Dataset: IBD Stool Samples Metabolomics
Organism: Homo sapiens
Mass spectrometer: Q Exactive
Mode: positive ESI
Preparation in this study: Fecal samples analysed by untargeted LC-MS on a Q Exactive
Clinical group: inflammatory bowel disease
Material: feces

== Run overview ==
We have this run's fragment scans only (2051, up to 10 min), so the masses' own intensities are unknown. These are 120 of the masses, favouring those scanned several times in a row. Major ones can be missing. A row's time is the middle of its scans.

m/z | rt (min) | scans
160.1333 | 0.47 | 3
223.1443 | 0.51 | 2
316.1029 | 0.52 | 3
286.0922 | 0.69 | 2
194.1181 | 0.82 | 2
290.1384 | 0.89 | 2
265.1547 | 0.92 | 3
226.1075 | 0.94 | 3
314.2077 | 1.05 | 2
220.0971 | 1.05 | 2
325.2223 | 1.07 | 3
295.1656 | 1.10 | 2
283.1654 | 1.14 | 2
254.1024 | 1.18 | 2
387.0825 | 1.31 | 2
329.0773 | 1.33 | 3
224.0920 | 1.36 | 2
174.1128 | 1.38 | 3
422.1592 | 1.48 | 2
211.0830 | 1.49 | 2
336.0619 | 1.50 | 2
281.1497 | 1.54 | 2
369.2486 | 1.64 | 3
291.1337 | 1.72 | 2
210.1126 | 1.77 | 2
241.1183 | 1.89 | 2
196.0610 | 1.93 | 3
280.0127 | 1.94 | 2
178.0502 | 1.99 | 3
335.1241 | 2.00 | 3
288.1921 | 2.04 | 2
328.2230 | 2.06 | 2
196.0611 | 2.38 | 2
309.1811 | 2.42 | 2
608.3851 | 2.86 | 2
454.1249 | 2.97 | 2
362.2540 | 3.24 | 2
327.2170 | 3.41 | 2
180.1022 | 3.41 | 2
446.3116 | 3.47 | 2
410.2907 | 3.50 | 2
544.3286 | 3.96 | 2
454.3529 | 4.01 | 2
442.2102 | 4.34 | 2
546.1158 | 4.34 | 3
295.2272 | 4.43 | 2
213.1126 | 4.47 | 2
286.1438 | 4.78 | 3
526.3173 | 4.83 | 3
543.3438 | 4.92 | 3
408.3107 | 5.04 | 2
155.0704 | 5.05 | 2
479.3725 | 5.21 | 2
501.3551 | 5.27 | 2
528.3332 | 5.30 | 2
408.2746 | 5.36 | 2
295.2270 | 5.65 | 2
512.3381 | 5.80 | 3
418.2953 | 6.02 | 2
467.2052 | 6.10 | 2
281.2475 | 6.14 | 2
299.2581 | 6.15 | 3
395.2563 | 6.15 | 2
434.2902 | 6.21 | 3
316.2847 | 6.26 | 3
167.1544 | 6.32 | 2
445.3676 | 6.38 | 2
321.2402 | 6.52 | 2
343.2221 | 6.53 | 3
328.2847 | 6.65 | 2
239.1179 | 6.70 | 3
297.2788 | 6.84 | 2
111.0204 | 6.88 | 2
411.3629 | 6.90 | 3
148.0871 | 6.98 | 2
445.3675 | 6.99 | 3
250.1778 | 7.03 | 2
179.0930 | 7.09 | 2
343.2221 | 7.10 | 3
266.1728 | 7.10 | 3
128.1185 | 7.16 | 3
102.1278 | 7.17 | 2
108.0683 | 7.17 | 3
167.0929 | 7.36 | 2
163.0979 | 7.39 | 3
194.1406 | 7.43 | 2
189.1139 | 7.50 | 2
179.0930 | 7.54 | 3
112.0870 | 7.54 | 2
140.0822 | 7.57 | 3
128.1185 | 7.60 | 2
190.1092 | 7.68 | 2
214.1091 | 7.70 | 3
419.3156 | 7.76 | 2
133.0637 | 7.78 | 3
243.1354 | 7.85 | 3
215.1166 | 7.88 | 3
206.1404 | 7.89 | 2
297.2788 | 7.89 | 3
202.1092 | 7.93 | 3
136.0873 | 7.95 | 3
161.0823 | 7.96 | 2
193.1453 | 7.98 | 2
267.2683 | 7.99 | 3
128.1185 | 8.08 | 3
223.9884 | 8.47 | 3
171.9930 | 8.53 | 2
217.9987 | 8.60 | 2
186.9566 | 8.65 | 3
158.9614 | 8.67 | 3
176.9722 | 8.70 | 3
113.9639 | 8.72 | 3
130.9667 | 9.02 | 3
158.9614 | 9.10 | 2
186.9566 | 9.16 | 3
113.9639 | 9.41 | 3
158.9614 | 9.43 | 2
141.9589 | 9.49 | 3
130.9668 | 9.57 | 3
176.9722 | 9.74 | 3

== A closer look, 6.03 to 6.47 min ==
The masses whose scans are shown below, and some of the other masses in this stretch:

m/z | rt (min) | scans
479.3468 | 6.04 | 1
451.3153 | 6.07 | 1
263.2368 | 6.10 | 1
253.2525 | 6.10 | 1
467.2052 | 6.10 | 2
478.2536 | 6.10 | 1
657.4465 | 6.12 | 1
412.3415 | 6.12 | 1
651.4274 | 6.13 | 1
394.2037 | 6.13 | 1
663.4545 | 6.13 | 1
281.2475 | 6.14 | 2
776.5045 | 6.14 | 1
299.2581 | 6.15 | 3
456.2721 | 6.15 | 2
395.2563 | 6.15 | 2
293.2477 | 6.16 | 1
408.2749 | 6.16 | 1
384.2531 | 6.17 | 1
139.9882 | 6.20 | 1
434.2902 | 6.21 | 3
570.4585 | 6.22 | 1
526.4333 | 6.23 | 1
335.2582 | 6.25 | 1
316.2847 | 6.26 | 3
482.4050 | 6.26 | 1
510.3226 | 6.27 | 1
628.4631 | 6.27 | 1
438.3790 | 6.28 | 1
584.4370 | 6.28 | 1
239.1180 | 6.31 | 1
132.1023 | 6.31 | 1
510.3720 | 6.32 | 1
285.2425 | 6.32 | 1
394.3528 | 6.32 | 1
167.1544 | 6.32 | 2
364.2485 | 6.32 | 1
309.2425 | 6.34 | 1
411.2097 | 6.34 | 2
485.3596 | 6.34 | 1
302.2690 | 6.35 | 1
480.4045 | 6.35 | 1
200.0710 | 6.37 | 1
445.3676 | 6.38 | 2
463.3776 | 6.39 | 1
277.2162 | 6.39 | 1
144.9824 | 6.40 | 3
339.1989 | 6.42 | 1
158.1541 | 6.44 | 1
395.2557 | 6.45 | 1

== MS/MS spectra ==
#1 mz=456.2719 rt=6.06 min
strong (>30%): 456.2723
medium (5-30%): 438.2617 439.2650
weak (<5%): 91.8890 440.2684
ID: Ion formula probably C25H39NNaO5+.
Peak formulas, by exact mass: 456.2723 precursor; 438.2617 C25H37NNaO4+ loss of H2O

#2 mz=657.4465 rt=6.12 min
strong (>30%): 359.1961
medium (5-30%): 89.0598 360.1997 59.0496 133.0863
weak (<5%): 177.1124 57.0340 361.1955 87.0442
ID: Fragments with one fitting formula: 133.0863 C6H13O3+, 89.0598 C4H9O2+, 59.0496 C3H7O+.

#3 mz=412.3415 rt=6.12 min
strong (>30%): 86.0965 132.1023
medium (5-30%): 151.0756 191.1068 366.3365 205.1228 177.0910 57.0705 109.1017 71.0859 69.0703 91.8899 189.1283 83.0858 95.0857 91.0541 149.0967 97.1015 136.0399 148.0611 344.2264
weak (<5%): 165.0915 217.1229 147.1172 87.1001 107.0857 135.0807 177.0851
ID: Composition C24H46NO4+; not identified further.
Peak formulas, by exact mass: 366.3365 C23H44NO2+ loss of CH2O2; 217.1229 C14H17O2+; 205.1228 C13H17O2+; 191.1068 C12H15O2+; 189.1283 C13H17O+; 177.0910 C11H13O2+; 165.0915 C10H13O2+; 151.0756 C9H11O2+; 149.0967 C10H13O+; 148.0611 C5H10NO4+; 147.1172 C11H15+; 136.0399 C7H6NO2+; 135.0807 C9H11O+; 132.1023 C6H14NO2+; 109.1017 C8H13+; 107.0857 C8H11+; 97.1015 C7H13+; 95.0857 C7H11+; 91.0541 C7H7+; 86.0965 C5H12N+; 83.0858 C6H11+; 71.0859 C5H11+; 69.0703 C5H9+; 57.0705 C4H9+

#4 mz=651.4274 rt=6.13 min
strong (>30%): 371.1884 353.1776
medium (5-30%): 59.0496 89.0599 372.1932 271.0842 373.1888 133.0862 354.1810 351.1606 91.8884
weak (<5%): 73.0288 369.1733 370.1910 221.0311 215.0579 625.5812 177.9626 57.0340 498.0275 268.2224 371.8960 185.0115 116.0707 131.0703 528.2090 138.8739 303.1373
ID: Fragments with one fitting formula: 133.0862 C6H13O3+, 89.0599 C4H9O2+, 59.0496 C3H7O+.

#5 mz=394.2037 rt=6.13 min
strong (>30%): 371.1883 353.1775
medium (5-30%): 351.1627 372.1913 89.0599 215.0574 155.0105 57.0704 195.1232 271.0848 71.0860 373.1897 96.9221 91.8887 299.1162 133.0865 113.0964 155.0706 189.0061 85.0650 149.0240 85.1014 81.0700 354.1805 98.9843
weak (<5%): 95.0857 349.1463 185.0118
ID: Fragments with one fitting formula: 155.0706 C8H11O3+, 133.0865 C6H13O3+, 113.0964 C7H13O+, 89.0599 C4H9O2+, 85.1014 C6H13+, 85.0650 C5H9O+, 81.0700 C6H9+, 71.0860 C5H11+, 57.0704 C4H9+.

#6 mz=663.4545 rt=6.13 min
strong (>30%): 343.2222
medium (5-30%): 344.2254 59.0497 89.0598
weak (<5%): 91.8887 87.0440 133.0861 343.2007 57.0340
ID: Fragments with one fitting formula: 89.0598 C4H9O2+, 59.0497 C3H7O+.

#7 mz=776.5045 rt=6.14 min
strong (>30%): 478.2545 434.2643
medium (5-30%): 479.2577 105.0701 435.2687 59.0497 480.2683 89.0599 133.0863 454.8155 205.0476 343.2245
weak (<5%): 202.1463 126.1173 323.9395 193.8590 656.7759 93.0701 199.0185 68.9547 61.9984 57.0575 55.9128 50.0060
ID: Fragments with one fitting formula: 133.0863 C6H13O3+, 105.0701 C8H9+, 89.0599 C4H9O2+, 59.0497 C3H7O+.

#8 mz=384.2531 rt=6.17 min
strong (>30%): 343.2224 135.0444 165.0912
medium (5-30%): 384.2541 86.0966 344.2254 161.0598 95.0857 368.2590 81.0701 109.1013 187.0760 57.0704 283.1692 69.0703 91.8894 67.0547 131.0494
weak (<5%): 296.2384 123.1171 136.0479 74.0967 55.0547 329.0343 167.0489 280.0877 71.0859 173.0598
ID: Composition C24H34NO3+; not identified further.
Peak formulas, by exact mass: 384.2541 precursor; 296.2384 C21H30N+ loss of C3H4O3; 283.1692 C19H23O2+; 187.0760 C12H11O2+; 165.0912 C10H13O2+; 161.0598 C10H9O2+; 135.0444 C8H7O2+; 131.0494 C9H7O+; 123.1171 C9H15+; 109.1013 C8H13+; 95.0857 C7H11+; 86.0966 C5H12N+; 81.0701 C6H9+; 74.0967 C4H12N+; 69.0703 C5H9+; 67.0547 C5H7+; 57.0704 C4H9+; 55.0547 C4H7+

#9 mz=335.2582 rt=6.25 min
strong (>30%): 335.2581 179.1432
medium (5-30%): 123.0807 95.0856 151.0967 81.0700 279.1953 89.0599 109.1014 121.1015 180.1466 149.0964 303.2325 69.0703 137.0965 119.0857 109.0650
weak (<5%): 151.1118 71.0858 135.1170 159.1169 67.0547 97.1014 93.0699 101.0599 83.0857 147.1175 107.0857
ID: Composition C21H35O3+; not identified further.
Peak formulas, by exact mass: 335.2581 precursor; 303.2325 C20H31O2+ loss of CH4O; 279.1953 C17H27O3+ loss of C4H8; 179.1432 C12H19O+; 159.1169 C12H15+; 151.1118 C10H15O+; 149.0964 C10H13O+; 147.1175 C11H15+; 137.0965 C9H13O+; 135.1170 C10H15+; 123.0807 C8H11O+; 121.1015 C9H13+; 119.0857 C9H11+; 109.1014 C8H13+; 109.0650 C7H9O+; 107.0857 C8H11+; 101.0599 C5H9O2+; 97.1014 C7H13+; 95.0856 C7H11+; 93.0699 C7H9+; 83.0857 C6H11+; 81.0700 C6H9+; 71.0858 C5H11+; 69.0703 C5H9+; 67.0547 C5H7+

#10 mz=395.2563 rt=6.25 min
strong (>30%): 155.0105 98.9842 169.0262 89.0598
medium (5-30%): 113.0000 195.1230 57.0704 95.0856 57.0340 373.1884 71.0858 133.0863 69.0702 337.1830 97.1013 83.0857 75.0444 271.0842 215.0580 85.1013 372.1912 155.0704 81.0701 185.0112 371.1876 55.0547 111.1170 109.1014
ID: A weak lead: LPA O-16:1, C19H39O6P, [M+H]+.
Peak formulas, by exact mass: 169.0262 C4H10O5P+; 155.0704 C8H11O3+; 155.0105 C3H8O5P+; 133.0863 C6H13O3+; 113.0000 CH6O4P+; 111.1170 C8H15+; 109.1014 C8H13+; 98.9842 H4O4P+; 97.1013 C7H13+; 95.0856 C7H11+; 89.0598 C4H9O2+; 85.1013 C6H13+; 83.0857 C6H11+; 81.0701 C6H9+; 75.0444 C3H7O2+; 71.0858 C5H11+; 69.0702 C5H9+; 57.0704 C4H9+; 57.0340 C3H5O+; 55.0547 C4H7+

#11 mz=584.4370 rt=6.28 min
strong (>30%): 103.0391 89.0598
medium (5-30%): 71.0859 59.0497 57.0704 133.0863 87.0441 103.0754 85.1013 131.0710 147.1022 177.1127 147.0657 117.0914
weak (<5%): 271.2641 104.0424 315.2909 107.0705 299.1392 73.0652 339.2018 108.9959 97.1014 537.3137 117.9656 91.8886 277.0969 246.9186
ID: Likely formula C29H58O10 ([M+NH4]+, ion C29H62NO10+).
Peak formulas, by exact mass: 315.2909 C19H39O3+; 271.2641 C17H35O2+; 177.1127 C8H17O4+; 147.1022 C7H15O3+; 147.0657 C6H11O4+; 133.0863 C6H13O3+; 131.0710 C6H11O3+; 117.0914 C6H13O2+; 107.0705 C4H11O3+; 103.0754 C5H11O2+; 103.0391 C4H7O3+; 89.0598 C4H9O2+; 87.0441 C4H7O2+; 85.1013 C6H13+; 73.0652 C4H9O+; 71.0859 C5H11+; 59.0497 C3H7O+; 57.0704 C4H9+
Structure candidates for C29H58O10 [M+NH4]+, most likely first: CCCCCCCCCCCCCOCCOCCOCCOCCOCCOCCOCCOCC(=O)O: 0.50; other: 0.50

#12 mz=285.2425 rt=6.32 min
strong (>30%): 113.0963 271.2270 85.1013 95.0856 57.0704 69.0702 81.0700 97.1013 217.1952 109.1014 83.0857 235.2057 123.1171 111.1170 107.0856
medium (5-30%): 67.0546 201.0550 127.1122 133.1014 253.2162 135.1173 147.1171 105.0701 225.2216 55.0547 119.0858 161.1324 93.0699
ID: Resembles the [M+H]+ spectrum of Methyl 12-hydroxyoctadecanoate (CCCCCCC(O)CCCCCCCCCCC(=O)OC, m/z 315.2894); the precursor differs by -C2H6. That gives C17H32O3 ([M+H]+). The link is tentative.
Peak formulas, by exact mass: 235.2057 C16H27O+; 217.1952 C16H25+; 147.1171 C11H15+; 135.1173 C10H15+; 133.1014 C10H13+; 123.1171 C9H15+; 119.0858 C9H11+; 111.1170 C8H15+; 109.1014 C8H13+; 107.0856 C8H11+; 105.0701 C8H9+; 97.1013 C7H13+; 95.0856 C7H11+; 93.0699 C7H9+; 85.1013 C6H13+; 83.0857 C6H11+; 81.0700 C6H9+; 69.0702 C5H9+; 67.0546 C5H7+; 57.0704 C4H9+; 55.0547 C4H7+

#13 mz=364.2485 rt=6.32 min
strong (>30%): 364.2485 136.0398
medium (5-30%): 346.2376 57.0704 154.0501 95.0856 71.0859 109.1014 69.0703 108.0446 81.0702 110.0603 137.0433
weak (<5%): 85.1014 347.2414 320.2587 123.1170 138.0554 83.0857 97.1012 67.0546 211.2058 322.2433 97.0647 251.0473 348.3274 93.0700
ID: Composition C21H34NO4+; not identified further.
Peak formulas, by exact mass: 364.2485 precursor; 346.2376 C21H32NO3+ loss of H2O; 320.2587 C20H34NO2+ loss of CO2; 154.0501 C7H8NO3+; 136.0398 C7H6NO2+; 110.0603 C6H8NO+; 109.1014 C8H13+; 108.0446 C6H6NO+; 95.0856 C7H11+; 85.1014 C6H13+; 81.0702 C6H9+; 71.0859 C5H11+; 69.0703 C5H9+; 57.0704 C4H9+

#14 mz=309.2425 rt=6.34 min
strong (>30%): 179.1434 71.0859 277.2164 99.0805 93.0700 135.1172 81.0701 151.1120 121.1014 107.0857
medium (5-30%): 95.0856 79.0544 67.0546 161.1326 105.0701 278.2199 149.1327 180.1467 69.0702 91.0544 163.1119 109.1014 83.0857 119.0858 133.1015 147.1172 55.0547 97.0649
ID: Composition C19H33O3+; not identified further.
Peak formulas, by exact mass: 277.2164 C18H29O2+ loss of CH4O; 179.1434 C12H19O+; 163.1119 C11H15O+; 161.1326 C12H17+; 151.1120 C10H15O+; 149.1327 C11H17+; 147.1172 C11H15+; 135.1172 C10H15+; 133.1015 C10H13+; 121.1014 C9H13+; 119.0858 C9H11+; 109.1014 C8H13+; 107.0857 C8H11+; 105.0701 C8H9+; 99.0805 C6H11O+; 97.0649 C6H9O+; 95.0856 C7H11+; 93.0700 C7H9+; 91.0544 C7H7+; 83.0857 C6H11+; 81.0701 C6H9+; 79.0544 C6H7+; 71.0859 C5H11+; 69.0702 C5H9+; 67.0546 C5H7+; 55.0547 C4H7+

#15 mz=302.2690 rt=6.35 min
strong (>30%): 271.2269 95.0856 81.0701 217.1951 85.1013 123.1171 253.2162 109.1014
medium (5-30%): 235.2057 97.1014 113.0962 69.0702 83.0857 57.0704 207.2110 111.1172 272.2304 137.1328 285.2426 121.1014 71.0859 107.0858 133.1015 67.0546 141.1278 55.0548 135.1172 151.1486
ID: Elutes with scan 12, and together they fit one molecule, C17H32O3, as [M+H]+ there and [M+NH4]+ here. That would make the ion C17H36NO3+.
Peak formulas, by exact mass: 285.2426 C17H33O3+ loss of NH3; 271.2269 C16H31O3+ loss of CH5N; 253.2162 C16H29O2+; 235.2057 C16H27O+; 217.1951 C16H25+; 207.2110 C15H27+; 151.1486 C11H19+; 141.1278 C9H17O+; 137.1328 C10H17+; 135.1172 C10H15+; 133.1015 C10H13+; 123.1171 C9H15+; 121.1014 C9H13+; 113.0962 C7H13O+; 111.1172 C8H15+; 109.1014 C8H13+; 107.0858 C8H11+; 97.1014 C7H13+; 95.0856 C7H11+; 85.1013 C6H13+; 83.0857 C6H11+; 81.0701 C6H9+; 71.0859 C5H11+; 69.0702 C5H9+; 67.0546 C5H7+; 57.0704 C4H9+; 55.0548 C4H7+

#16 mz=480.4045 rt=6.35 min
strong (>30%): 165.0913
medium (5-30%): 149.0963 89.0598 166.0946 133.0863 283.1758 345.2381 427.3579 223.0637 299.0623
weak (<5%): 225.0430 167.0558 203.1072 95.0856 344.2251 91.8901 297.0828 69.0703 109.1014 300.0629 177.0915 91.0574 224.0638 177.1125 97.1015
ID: Likely formula C29H50O4 ([M+NH4]+, ion C29H54NO4+).
Peak formulas, by exact mass: 427.3579 C29H47O2+ loss of 2 H2O + NH3; 165.0913 C10H13O2+; 149.0963 C10H13O+
Structure candidates for C29H50O4 [M+NH4]+, most likely first: Cc1c(C)c2c(c(C)c1O)CC(O)C(C)(CCCC(C)CCCC(C)CCCC(C)CO)O2 (in silico): 0.07; Cc1c(C)c2c(c(C)c1O)CCC(C)(CCCC(C)CC(O)CC(C)CCCC(C)(C)O)O2: 0.05; Cc1c(C)c2c(c(C)c1O)CC(OO)C(C)(CCCC(C)CCCC(C)CCCC(C)C)O2: 0.04; Cc1c(C)c2c(c(C)c1O)CCC(C)(CCCC(C)CCCC(C)(O)CCCC(C)(C)O)O2: 0.04; other: 0.80

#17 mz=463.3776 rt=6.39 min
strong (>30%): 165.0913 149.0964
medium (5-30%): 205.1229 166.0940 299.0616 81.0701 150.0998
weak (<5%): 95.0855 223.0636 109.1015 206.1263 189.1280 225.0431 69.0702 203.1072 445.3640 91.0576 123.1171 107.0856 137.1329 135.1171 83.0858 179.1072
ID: Comes out with scan 16, and the two masses fit one molecule, C29H50O4, as [M+NH4]+ there and [M+H]+ here. So this ion is probably C29H51O4+.
Peak formulas, by exact mass: 205.1229 C13H17O2+; 165.0913 C10H13O2+; 149.0964 C10H13O+; 109.1015 C8H13+; 95.0855 C7H11+; 81.0701 C6H9+

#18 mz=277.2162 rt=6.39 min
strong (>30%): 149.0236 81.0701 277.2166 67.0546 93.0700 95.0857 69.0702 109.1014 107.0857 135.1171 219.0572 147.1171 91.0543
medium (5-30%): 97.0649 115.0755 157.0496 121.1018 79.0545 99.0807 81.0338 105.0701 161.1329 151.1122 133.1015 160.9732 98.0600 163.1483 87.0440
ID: Composition C18H29O2+; not identified further. May be an in-source fragment.
Peak formulas, by exact mass: 277.2166 precursor; 163.1483 C12H19+; 161.1329 C12H17+; 151.1122 C10H15O+; 147.1171 C11H15+; 135.1171 C10H15+; 133.1015 C10H13+; 121.1018 C9H13+; 115.0755 C6H11O2+; 109.1014 C8H13+; 107.0857 C8H11+; 105.0701 C8H9+; 99.0807 C6H11O+; 97.0649 C6H9O+; 95.0857 C7H11+; 93.0700 C7H9+; 91.0543 C7H7+; 87.0440 C4H7O2+; 81.0701 C6H9+; 81.0338 C5H5O+; 79.0545 C6H7+; 69.0702 C5H9+; 67.0546 C5H7+

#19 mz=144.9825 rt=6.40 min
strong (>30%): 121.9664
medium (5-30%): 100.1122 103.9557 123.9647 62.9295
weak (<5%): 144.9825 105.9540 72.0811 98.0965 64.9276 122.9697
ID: Reads as inorganic or metal-containing ion.

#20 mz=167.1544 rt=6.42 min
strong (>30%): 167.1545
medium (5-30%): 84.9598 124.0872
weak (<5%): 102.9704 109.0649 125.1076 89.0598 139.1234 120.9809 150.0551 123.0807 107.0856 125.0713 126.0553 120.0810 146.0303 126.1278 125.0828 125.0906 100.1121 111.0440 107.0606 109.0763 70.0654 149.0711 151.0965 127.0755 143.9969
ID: Ion formula probably C10H19N2+. The call may need more than this one scan.

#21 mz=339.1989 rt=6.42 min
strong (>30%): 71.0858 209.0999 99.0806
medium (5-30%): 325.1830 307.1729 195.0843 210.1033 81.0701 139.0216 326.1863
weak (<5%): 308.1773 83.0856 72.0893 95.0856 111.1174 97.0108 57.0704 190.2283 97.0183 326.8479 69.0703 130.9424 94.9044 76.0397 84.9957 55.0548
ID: Precursor loses CH4O to 307.1729. Ranked ion formulas (unconfirmed): C19H31O3S+, score 0.79. Assuming C19H31O3S+: fragments: 325.1830 C18H29O3S+, 307.1729 C18H27O2S+, 209.0999 C12H17OS+, 195.0843 C11H15OS+, 139.0216 C7H7OS+, 99.0806 C6H11O+, 81.0701 C6H9+, 71.0858 C5H11+.

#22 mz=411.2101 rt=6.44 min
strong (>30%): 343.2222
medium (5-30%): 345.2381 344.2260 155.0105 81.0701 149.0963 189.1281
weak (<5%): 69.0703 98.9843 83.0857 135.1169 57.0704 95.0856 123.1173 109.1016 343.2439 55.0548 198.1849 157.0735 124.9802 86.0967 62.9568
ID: Fragments with one fitting formula: 149.0963 C10H13O+, 81.0701 C6H9+. Ranked ion formulas (unconfirmed): C18H32N2NaO7+, score 0.11.

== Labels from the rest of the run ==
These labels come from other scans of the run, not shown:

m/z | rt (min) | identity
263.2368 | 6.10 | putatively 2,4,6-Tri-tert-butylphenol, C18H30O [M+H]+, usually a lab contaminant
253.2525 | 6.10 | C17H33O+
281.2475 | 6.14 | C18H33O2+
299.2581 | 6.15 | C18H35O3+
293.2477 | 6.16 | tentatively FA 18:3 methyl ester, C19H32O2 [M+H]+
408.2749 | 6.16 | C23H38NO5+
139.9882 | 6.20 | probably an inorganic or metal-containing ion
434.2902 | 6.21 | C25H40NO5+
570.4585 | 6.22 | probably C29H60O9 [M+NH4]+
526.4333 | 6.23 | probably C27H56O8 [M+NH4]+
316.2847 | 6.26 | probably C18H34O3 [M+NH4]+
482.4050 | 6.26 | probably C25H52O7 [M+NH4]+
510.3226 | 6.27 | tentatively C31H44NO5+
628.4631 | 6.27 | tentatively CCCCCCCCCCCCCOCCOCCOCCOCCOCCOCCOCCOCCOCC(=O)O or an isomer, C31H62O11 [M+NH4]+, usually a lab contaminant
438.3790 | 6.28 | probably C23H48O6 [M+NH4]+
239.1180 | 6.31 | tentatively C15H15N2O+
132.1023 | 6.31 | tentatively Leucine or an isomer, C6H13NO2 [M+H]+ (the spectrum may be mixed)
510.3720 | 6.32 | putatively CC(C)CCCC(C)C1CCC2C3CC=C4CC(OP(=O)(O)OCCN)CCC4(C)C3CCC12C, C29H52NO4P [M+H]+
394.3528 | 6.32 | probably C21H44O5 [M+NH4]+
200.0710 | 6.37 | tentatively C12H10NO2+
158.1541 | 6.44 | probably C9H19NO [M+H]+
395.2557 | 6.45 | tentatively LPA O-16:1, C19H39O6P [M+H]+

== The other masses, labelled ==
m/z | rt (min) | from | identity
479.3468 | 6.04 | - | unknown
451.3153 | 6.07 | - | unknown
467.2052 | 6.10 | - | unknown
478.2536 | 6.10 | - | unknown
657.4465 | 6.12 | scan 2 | unknown
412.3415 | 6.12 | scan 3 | C24H46NO4+
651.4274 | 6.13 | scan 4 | unknown
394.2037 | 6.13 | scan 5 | unknown
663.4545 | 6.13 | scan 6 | unknown
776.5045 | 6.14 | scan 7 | unknown
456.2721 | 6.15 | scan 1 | tentatively C25H39NNaO5+
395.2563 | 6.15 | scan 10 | tentatively LPA O-16:1, C19H39O6P [M+H]+
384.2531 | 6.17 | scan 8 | C24H34NO3+
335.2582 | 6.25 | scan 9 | C21H35O3+
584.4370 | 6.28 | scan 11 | probably C29H58O10 [M+NH4]+
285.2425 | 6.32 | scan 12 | probably C17H32O3 [M+H]+
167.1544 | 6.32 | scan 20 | tentatively C10H19N2+
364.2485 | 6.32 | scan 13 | C21H34NO4+
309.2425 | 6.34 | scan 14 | C19H33O3+
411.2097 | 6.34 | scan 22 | unknown
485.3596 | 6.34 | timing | probably [M+Na]+ of the molecule that gives 463.3776 (C29H50O4)
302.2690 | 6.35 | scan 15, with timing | probably [M+NH4]+ of the molecule that gives 285.2425 (C17H32O3)
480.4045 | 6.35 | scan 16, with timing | probably [M+NH4]+ of the molecule that gives 463.3776 (C29H50O4)
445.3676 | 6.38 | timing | probably [M+H-H2O]+ of the molecule that gives 463.3776 (C29H50O4)
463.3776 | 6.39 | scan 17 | probably C29H50O4 [M+H]+
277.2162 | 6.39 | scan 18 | C18H29O2+
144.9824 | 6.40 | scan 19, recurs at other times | probably an inorganic or metal-containing ion (perhaps background, or a peak's tail)
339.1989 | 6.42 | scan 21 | unknown

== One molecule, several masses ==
- At 6.32 min, 2 masses probably come from one molecule, C17H32O3: 285.2425 [M+H]+ and 302.2690 [M+NH4]+.
- At 6.39 min, 4 masses probably come from one molecule, C29H50O4: 463.3776 [M+H]+, 485.3596 [M+Na]+, 480.4045 [M+NH4]+ and 445.3676 [M+H-H2O]+.